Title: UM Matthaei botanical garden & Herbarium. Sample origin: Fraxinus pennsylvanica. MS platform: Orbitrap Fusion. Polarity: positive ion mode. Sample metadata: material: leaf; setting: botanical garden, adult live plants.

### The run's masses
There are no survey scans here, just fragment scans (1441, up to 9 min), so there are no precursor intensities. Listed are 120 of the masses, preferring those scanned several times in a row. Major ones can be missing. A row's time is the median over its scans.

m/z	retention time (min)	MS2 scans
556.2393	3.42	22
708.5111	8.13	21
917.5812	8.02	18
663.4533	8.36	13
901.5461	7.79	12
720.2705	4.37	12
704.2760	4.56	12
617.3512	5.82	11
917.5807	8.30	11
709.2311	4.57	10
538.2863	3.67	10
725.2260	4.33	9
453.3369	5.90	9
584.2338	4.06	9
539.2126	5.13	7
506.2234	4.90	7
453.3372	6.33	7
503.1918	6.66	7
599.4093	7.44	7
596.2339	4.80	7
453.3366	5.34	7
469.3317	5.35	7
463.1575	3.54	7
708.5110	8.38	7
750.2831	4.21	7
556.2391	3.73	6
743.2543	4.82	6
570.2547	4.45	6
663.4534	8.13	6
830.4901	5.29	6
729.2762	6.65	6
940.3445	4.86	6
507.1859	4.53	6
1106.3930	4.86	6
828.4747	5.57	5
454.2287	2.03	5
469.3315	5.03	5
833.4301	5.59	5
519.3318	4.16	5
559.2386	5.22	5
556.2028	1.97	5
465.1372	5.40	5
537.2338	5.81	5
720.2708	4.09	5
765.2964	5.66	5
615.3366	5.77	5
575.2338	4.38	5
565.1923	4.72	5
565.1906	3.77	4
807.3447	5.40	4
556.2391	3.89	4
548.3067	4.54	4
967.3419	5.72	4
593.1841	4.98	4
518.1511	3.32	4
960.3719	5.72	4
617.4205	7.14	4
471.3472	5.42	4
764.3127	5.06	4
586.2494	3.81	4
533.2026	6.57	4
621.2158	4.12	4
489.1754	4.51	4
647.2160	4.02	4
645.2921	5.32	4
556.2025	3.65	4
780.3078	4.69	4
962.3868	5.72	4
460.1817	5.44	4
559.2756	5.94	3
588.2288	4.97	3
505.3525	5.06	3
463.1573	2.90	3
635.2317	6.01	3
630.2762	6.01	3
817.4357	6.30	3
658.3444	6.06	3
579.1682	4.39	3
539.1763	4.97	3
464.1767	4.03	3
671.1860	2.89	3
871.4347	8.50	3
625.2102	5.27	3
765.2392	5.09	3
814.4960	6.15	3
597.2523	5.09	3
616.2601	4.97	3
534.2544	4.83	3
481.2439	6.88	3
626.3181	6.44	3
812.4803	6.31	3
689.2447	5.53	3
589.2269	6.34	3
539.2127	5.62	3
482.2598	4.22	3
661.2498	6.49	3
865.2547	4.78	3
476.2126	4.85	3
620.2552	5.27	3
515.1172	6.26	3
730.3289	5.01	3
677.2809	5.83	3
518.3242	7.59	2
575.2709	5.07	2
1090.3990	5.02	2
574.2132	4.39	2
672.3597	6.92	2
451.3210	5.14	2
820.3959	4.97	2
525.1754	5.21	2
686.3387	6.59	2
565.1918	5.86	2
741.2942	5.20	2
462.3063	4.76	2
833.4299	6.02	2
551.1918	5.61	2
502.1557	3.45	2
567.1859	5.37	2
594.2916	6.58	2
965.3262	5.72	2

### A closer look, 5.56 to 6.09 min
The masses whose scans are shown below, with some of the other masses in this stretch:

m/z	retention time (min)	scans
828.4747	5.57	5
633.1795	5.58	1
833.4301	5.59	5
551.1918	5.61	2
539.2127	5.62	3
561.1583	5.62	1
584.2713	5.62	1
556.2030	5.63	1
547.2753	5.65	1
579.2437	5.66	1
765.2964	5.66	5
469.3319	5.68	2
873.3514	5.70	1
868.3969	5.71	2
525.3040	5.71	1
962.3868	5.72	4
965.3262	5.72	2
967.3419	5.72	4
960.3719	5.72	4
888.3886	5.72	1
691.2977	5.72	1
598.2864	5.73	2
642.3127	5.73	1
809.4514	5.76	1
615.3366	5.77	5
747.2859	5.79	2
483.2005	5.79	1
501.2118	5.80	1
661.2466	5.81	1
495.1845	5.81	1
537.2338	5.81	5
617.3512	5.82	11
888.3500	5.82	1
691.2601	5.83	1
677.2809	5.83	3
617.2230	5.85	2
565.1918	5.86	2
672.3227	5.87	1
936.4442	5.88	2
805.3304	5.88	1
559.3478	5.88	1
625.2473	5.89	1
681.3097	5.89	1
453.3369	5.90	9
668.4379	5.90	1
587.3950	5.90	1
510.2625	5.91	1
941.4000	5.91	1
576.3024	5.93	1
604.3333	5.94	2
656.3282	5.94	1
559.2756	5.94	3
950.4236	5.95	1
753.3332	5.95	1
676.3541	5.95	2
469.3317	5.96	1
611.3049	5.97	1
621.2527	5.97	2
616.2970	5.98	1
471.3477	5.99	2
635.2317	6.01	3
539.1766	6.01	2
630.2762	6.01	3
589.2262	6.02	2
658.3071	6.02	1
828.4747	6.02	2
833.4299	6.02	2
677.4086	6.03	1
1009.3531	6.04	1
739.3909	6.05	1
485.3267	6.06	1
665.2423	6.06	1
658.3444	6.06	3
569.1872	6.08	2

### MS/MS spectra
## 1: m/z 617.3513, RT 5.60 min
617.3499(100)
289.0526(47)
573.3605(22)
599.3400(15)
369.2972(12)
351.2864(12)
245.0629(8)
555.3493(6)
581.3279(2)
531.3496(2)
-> Fragment formulas: 599.3400 C29H52NaO11+, 573.3605 C28H54NaO10+, 369.2972 C20H42NaO4+, 289.0526 C9H14NaO9+. Likely formula C29H54O12 ([M+Na]+, ion C29H54NaO12+).

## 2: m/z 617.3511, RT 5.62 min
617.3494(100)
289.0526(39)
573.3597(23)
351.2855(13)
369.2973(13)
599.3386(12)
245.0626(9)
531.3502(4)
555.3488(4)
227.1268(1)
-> Assigned ions: 573.3597 C28H54NaO10+, 351.2855 C20H40NaO3+, 289.0526 C9H14NaO9+. Likely formula C29H54O12 ([M+Na]+, ion C29H54NaO12+).

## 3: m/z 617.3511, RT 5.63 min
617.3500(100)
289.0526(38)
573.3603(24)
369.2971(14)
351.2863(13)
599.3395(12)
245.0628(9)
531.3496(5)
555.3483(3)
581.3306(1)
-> Peaks explained: 573.3603 C28H54NaO10+, 369.2971 C20H42NaO4+, 351.2863 C20H40NaO3+, 289.0526 C9H14NaO9+. Likely formula C29H54O12 ([M+Na]+, ion C29H54NaO12+).

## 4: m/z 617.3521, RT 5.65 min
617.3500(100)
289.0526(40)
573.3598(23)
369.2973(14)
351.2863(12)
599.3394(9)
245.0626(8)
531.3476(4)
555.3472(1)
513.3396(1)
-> Fragments: 573.3598 C28H54NaO10+, 369.2973 C20H42NaO4+, 289.0526 C9H14NaO9+. Likely formula C29H54O12 ([M+Na]+, ion C29H54NaO12+).

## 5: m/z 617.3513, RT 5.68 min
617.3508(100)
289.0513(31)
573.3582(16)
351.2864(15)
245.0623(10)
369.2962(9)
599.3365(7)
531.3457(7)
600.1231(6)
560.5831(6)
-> Peaks explained: 573.3582 C28H54NaO10+, 369.2962 C20H42NaO4+, 351.2864 C20H40NaO3+, 245.0623 C8H14NaO7+. Likely formula C29H54O12 ([M+Na]+, ion C29H54NaO12+).

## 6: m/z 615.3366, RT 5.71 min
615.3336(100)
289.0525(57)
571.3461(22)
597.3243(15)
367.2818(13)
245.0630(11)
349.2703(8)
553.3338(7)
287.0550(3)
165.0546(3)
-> Fragment formulas: 571.3461 C28H52NaO10+, 289.0525 C9H14NaO9+. Likely formula C29H52O12 ([M+Na]+, ion C29H52NaO12+).

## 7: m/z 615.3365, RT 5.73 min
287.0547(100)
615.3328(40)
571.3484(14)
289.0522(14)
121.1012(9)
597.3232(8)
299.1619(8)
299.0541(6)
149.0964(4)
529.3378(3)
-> Likely formula C29H52O12 ([M+Na]+, ion C29H52NaO12+). A better scan would help confirm this.

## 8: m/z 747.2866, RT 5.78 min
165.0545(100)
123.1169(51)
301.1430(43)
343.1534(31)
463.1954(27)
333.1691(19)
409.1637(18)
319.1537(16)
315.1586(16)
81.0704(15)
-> Ranked ion formulas (unconfirmed): C37H47O16+, score 0.83. The first would be C37H46O16 as [M+H]+. Assuming C37H47O16+: peaks explained: 301.1430 C18H21O4+, 165.0545 C9H9O3+, 123.1169 C9H15+.

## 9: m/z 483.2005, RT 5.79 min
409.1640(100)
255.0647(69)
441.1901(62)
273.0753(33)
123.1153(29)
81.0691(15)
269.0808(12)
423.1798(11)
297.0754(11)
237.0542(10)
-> Ranked ion formulas (unconfirmed): C27H31O8+, score 0.82; C19H35N2O10S+, score 0.11. Assuming C27H31O8+: peaks explained: 441.1901 C25H29O7+, 409.1640 C24H25O6+, 255.0647 C15H11O4+. Losses from the precursor: C2H2O to 441.1901, C2H4O2 to 423.1798.

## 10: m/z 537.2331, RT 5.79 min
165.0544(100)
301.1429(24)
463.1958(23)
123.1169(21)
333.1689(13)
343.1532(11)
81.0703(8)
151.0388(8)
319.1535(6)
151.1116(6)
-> Fragment formulas: 463.1958 C24H31O9+, 301.1429 C18H21O4+, 165.0544 C9H9O3+, 123.1169 C9H15+. The ion is C27H37O11+.

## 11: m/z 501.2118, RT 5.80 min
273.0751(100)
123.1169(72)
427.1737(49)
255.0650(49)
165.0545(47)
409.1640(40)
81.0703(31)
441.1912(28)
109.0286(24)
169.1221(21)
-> Peaks explained: 273.0751 C15H13O5+, 123.1169 C9H15+. Tentative composition C27H33O9+.

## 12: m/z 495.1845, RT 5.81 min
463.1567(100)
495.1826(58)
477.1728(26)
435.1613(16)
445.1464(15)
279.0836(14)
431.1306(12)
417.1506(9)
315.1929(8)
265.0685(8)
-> Likely formula C22H32O11 ([M+Na]+, ion C22H32NaO11+).

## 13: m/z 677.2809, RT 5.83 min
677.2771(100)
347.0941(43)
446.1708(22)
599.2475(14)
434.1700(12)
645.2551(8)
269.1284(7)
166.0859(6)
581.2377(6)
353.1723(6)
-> Tentative composition C32H46NaO14+. A better scan would help confirm this.

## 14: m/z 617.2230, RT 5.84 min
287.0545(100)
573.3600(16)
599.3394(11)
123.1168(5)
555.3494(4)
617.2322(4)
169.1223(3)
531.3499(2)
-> Peaks explained: 287.0545 C15H11O6+, 123.1168 C9H15+. Likely formula C31H36O13 ([M+H]+, ion C31H37O13+). Likely class: Flavonoids.

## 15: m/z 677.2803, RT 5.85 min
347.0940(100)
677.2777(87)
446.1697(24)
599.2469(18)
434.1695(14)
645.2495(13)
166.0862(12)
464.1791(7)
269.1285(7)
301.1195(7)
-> Tentative composition C32H46NaO14+. A better scan would help confirm this.

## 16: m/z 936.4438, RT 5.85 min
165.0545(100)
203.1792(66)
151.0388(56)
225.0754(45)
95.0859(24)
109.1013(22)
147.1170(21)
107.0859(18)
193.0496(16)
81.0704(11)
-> Low-mass fragments fit 147.1170 C11H15+, 109.1013 C8H13+, 107.0859 C8H11+, 95.0859 C7H11+, 81.0704 C6H9+.

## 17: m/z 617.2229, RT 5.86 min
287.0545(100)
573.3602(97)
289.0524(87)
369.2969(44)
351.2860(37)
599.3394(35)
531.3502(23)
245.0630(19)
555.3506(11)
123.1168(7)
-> Assigned product ions: 287.0545 C15H11O6+, 123.1168 C9H15+. Likely formula C31H36O13 ([M+H]+, ion C31H37O13+).

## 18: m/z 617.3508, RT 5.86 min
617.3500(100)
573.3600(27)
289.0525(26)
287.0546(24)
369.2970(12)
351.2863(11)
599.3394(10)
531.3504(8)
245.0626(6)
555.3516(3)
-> Fragment formulas: 573.3600 C28H54NaO10+, 289.0525 C9H14NaO9+. Likely formula C29H54O12 ([M+Na]+, ion C29H54NaO12+).

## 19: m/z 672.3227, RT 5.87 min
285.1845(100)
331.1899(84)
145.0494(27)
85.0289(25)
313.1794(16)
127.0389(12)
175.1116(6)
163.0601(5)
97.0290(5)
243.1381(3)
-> Assigned product ions: 331.1899 C20H27O4+, 285.1845 C19H25O2+, 145.0494 C6H9O4+. Tentative composition C32H50NO14+.

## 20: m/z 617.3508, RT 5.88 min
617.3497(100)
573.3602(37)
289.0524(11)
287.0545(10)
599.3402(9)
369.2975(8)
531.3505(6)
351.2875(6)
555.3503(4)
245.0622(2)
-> Assigned ions: 573.3602 C28H54NaO10+, 289.0524 C9H14NaO9+. Likely formula C29H54O12 ([M+Na]+, ion C29H54NaO12+).

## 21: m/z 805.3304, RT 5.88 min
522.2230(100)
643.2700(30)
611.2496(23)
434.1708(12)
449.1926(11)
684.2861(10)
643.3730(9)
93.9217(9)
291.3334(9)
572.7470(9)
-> Likely Ep-PxB-5, C=CC1=C(C)C(=Cc2[nH]c(C3c4[nH]c(Cc5[nH]c(C=O)c(C)c5CCOC5OC(CO)C(O)C(O)C5O)c(C)c4C(=O)C3C(=O)OC)c(CCC(=O)O)c2C)NC1=O or a close isomer (C41H48N4O13, [M+H]+). Likely class: Tetrapyrroles and derivatives. A better scan would help confirm this.

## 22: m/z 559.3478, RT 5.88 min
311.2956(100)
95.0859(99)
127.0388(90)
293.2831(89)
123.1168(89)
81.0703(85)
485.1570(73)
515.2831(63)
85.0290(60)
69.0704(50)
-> Tentative composition C29H51O10+.

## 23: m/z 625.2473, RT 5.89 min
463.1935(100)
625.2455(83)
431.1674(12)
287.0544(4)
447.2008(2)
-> Tentative composition C28H42NaO14+.

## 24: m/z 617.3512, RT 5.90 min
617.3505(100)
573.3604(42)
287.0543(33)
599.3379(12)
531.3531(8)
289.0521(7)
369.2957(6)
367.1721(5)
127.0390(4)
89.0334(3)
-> Assigned ions: 599.3379 C29H52NaO11+, 573.3604 C28H54NaO10+, 531.3531 C28H51O9+, 289.0521 C9H14NaO9+. Likely formula C29H54O12 ([M+Na]+, ion C29H54NaO12+).

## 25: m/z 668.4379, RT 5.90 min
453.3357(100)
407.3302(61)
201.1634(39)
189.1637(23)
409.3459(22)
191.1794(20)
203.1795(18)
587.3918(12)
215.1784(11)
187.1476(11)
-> Assigned product ions: 201.1634 C15H21+, 189.1637 C14H21+. Likely formula C36H58O10 ([M+NH4]+, ion C36H62NO10+). Likely class: Prenol lipids.

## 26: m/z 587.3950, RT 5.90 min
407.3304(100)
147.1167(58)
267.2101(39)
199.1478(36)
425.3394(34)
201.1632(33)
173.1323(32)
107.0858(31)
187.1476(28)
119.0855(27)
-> Assigned ions: 407.3304 C29H43O+, 267.2101 C20H27+, 147.1167 C11H15+. The ion is C35H55O7+.

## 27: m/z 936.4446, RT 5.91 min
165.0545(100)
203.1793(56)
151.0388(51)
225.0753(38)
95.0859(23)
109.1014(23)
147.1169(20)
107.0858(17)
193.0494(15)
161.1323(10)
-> Low-mass fragments fit 161.1323 C12H17+, 147.1169 C11H15+, 109.1014 C8H13+, 107.0858 C8H11+, 95.0859 C7H11+.

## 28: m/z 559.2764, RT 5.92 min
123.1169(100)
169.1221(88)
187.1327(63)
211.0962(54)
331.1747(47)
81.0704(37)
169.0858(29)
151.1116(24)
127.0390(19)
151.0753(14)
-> Assigned product ions: 187.1327 C10H19O3+, 169.1221 C10H17O2+, 123.1169 C9H15+. Likely formula C27H42O12 ([M+H]+, ion C27H43O12+). Likely class: Prenol lipids.

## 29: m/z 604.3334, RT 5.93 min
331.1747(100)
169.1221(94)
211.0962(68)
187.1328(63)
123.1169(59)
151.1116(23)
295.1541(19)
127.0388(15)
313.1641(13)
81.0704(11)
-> Tentative composition C29H50NO12+. A better scan would help confirm this.

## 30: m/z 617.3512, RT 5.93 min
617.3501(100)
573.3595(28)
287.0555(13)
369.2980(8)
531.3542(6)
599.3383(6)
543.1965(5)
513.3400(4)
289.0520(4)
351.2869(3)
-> Assigned ions: 573.3595 C28H54NaO10+, 531.3542 C28H51O9+. Likely formula C29H54O12 ([M+Na]+, ion C29H54NaO12+).

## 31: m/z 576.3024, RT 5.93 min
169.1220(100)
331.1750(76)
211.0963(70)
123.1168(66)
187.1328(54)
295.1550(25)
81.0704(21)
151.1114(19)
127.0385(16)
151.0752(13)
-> Elutes with scan 28, and together they fit one molecule, C27H42O12, as [M+H]+ there and [M+NH4]+ here. So this ion is probably C27H46NO12+.

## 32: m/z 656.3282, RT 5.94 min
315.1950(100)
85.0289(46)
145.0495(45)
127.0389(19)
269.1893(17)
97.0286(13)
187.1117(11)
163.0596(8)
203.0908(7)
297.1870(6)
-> Assigned product ions: 315.1950 C20H27O3+, 145.0495 C6H9O4+, 127.0389 C6H7O3+, 85.0289 C4H5O2+. Likely formula C32H46O13 ([M+NH4]+, ion C32H50NO13+).

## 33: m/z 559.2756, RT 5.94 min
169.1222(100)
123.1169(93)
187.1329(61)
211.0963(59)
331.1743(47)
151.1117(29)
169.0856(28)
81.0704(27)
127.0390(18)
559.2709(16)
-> Assigned ions: 211.0963 C11H15O4+, 187.1329 C10H19O3+, 169.1222 C10H17O2+, 123.1169 C9H15+. Likely formula C27H42O12 ([M+H]+, ion C27H43O12+). Likely class: Prenol lipids.

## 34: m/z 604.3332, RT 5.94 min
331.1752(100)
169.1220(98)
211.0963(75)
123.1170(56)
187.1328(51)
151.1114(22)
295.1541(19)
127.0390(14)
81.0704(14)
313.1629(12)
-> Likely formula C29H46O12 ([M+NH4]+, ion C29H50NO12+). Another ion of the same compound would help confirm this.

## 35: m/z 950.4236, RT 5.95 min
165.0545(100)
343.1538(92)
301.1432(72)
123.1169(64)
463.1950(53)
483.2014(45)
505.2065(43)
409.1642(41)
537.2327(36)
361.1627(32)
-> Low-mass fragments fit 123.1169 C9H15+.

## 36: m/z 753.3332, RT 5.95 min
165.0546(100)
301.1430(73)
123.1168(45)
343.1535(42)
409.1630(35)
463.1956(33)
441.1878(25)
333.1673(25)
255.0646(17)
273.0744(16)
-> Low-mass fragments fit 123.1168 C9H15+.

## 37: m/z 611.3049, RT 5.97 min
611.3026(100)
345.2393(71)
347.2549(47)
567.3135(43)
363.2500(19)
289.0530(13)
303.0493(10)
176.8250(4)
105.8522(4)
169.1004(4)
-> Peaks explained: 347.2549 C20H36NaO3+, 345.2393 C20H34NaO3+. Likely formula C29H48O12 ([M+Na]+, ion C29H48NaO12+). Likely class: Prenol lipids.

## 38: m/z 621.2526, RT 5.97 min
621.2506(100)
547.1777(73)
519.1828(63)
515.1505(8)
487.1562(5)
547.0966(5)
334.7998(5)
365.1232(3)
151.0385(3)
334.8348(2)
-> The ion is C31H41O13+. A better scan would help confirm this.

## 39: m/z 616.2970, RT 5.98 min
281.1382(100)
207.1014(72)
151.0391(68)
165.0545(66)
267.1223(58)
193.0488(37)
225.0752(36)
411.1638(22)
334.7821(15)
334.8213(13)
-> Likely formula C29H42O13 ([M+NH4]+, ion C29H46NO13+). A better scan would help confirm this.

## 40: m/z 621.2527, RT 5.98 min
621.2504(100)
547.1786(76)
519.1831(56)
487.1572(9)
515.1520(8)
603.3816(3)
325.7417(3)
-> Comes out with scan 39, and together they fit one molecule, C29H42O13, as [M+NH4]+ there and [M+Na]+ here. Going by this scan only: The ion is C31H41O13+. A better scan would help confirm this.

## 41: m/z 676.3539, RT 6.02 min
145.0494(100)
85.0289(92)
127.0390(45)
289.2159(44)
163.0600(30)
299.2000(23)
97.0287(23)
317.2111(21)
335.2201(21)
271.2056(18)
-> Likely formula C32H50O14 ([M+NH4]+, ion C32H54NO14+). Likely class: Prenol lipids.

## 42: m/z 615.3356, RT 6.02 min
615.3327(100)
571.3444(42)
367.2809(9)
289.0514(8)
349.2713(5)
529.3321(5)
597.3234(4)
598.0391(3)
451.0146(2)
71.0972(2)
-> Assigned ions: 571.3444 C28H52NaO10+, 367.2809 C20H40NaO4+. Likely formula C29H52O12 ([M+Na]+, ion C29H52NaO12+).

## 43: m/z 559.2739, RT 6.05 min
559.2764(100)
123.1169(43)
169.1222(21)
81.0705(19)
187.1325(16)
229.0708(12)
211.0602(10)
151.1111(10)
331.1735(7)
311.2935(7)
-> Assigned ions: 169.1222 C10H17O2+, 123.1169 C9H15+, 81.0705 C6H9+. Tentative composition C27H43O12+.
Chance of each structure for C27H42O12 [M+H]+: 16% COC(=O)C1=COC(OC2OC(CO)C(O)C(O)C2O)C2C1CC(OC(=O)C(C)=CCCC(C)CCO)C2C | 84% not listed

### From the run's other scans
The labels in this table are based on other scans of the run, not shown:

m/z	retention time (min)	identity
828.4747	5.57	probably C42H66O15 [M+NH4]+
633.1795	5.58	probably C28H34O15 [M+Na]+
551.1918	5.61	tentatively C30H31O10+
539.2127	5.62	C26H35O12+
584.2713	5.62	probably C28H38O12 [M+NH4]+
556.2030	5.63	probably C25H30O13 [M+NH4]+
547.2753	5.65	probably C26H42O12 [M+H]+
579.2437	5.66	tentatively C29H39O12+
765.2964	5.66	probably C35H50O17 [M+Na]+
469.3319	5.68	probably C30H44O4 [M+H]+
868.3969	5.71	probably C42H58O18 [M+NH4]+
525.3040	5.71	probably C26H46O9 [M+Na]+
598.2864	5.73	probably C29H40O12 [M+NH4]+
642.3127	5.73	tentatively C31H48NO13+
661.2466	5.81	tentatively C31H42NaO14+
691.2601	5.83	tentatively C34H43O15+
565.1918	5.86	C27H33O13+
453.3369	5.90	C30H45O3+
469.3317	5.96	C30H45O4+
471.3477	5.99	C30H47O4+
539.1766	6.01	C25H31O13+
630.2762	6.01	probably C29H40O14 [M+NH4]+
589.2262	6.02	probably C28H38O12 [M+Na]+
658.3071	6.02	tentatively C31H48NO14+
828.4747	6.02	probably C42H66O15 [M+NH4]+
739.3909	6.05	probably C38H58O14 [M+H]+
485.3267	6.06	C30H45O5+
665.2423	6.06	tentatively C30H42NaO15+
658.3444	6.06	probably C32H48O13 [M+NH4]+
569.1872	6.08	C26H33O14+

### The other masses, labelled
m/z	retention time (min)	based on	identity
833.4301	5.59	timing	probably [M+Na]+ of the molecule that gives 828.4747 (C42H66O15)
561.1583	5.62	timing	probably [M+Na]+ of the molecule that gives 556.2030 (C25H30O13)
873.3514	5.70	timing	probably [M+Na]+ of the molecule that gives 868.3969 (C42H58O18)
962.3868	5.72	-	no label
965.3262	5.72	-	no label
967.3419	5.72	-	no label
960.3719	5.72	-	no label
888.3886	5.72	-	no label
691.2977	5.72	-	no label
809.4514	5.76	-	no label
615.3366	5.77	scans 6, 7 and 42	probably C29H52O12 [M+Na]+
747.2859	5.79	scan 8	no label
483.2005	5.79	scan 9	no label
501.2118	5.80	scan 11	tentatively C27H33O9+
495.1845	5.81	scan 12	probably C22H32O11 [M+Na]+
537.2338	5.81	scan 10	C27H37O11+
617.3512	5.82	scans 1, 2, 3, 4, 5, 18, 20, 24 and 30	probably C29H54O12 [M+Na]+
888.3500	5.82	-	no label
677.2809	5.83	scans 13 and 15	tentatively C32H46NaO14+
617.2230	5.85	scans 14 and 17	probably C31H36O13 [M+H]+
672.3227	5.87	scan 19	tentatively C32H50NO14+
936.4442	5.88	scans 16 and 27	no label
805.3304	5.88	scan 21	likely Ep-PxB-5 or an isomer, C41H48N4O13 [M+H]+
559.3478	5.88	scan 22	tentatively C29H51O10+
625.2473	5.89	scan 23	tentatively C28H42NaO14+
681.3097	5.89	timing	probably [M+Na]+ of the molecule that gives 676.3541 (C32H50O14)
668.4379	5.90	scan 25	probably C36H58O10 [M+NH4]+
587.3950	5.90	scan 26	C35H55O7+
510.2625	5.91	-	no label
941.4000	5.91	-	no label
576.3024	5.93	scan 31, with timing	probably [M+NH4]+ of the molecule that gives 559.2756 (C27H42O12)
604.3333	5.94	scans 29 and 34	probably C29H46O12 [M+NH4]+
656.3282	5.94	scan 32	probably C32H46O13 [M+NH4]+
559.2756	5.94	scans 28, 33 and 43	probably C27H42O12 [M+H]+
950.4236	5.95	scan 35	no label
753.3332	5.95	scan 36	no label
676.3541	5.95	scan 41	probably C32H50O14 [M+NH4]+
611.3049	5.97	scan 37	probably C29H48O12 [M+Na]+
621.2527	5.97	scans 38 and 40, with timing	probably C31H41O13+, though it may just be [M+Na]+ of the molecule that gives 616.2970 (C29H42O13)
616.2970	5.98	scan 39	probably C29H42O13 [M+NH4]+
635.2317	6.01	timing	probably [M+Na]+ of the molecule that gives 630.2762 (C29H40O14)
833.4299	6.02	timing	probably [M+Na]+ of the molecule that gives 828.4747 (C42H66O15)
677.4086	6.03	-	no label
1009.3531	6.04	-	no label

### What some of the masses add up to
- At 5.57 min, 2 masses probably come from one molecule, C42H66O15: 828.4747 [M+NH4]+ and 833.4301 [M+Na]+.
- At 5.63 min, 2 masses probably come from one molecule, C25H30O13: 556.2030 [M+NH4]+ and 561.1583 [M+Na]+.
- At 5.71 min, 2 masses probably come from one molecule, C42H58O18: 868.3969 [M+NH4]+ and 873.3514 [M+Na]+.
- At 5.94 min, 2 masses probably come from one molecule, C27H42O12: 559.2756 [M+H]+ and 576.3024 [M+NH4]+.
- At 5.95 min, 2 masses probably come from one molecule, C32H50O14: 676.3541 [M+NH4]+ and 681.3097 [M+Na]+.
- At 6.01 min, 2 masses probably come from one molecule, C29H40O14: 630.2762 [M+NH4]+ and 635.2317 [M+Na]+.
- At 6.02 min, 2 masses probably come from one molecule, C42H66O15: 828.4747 [M+NH4]+ and 833.4299 [M+Na]+.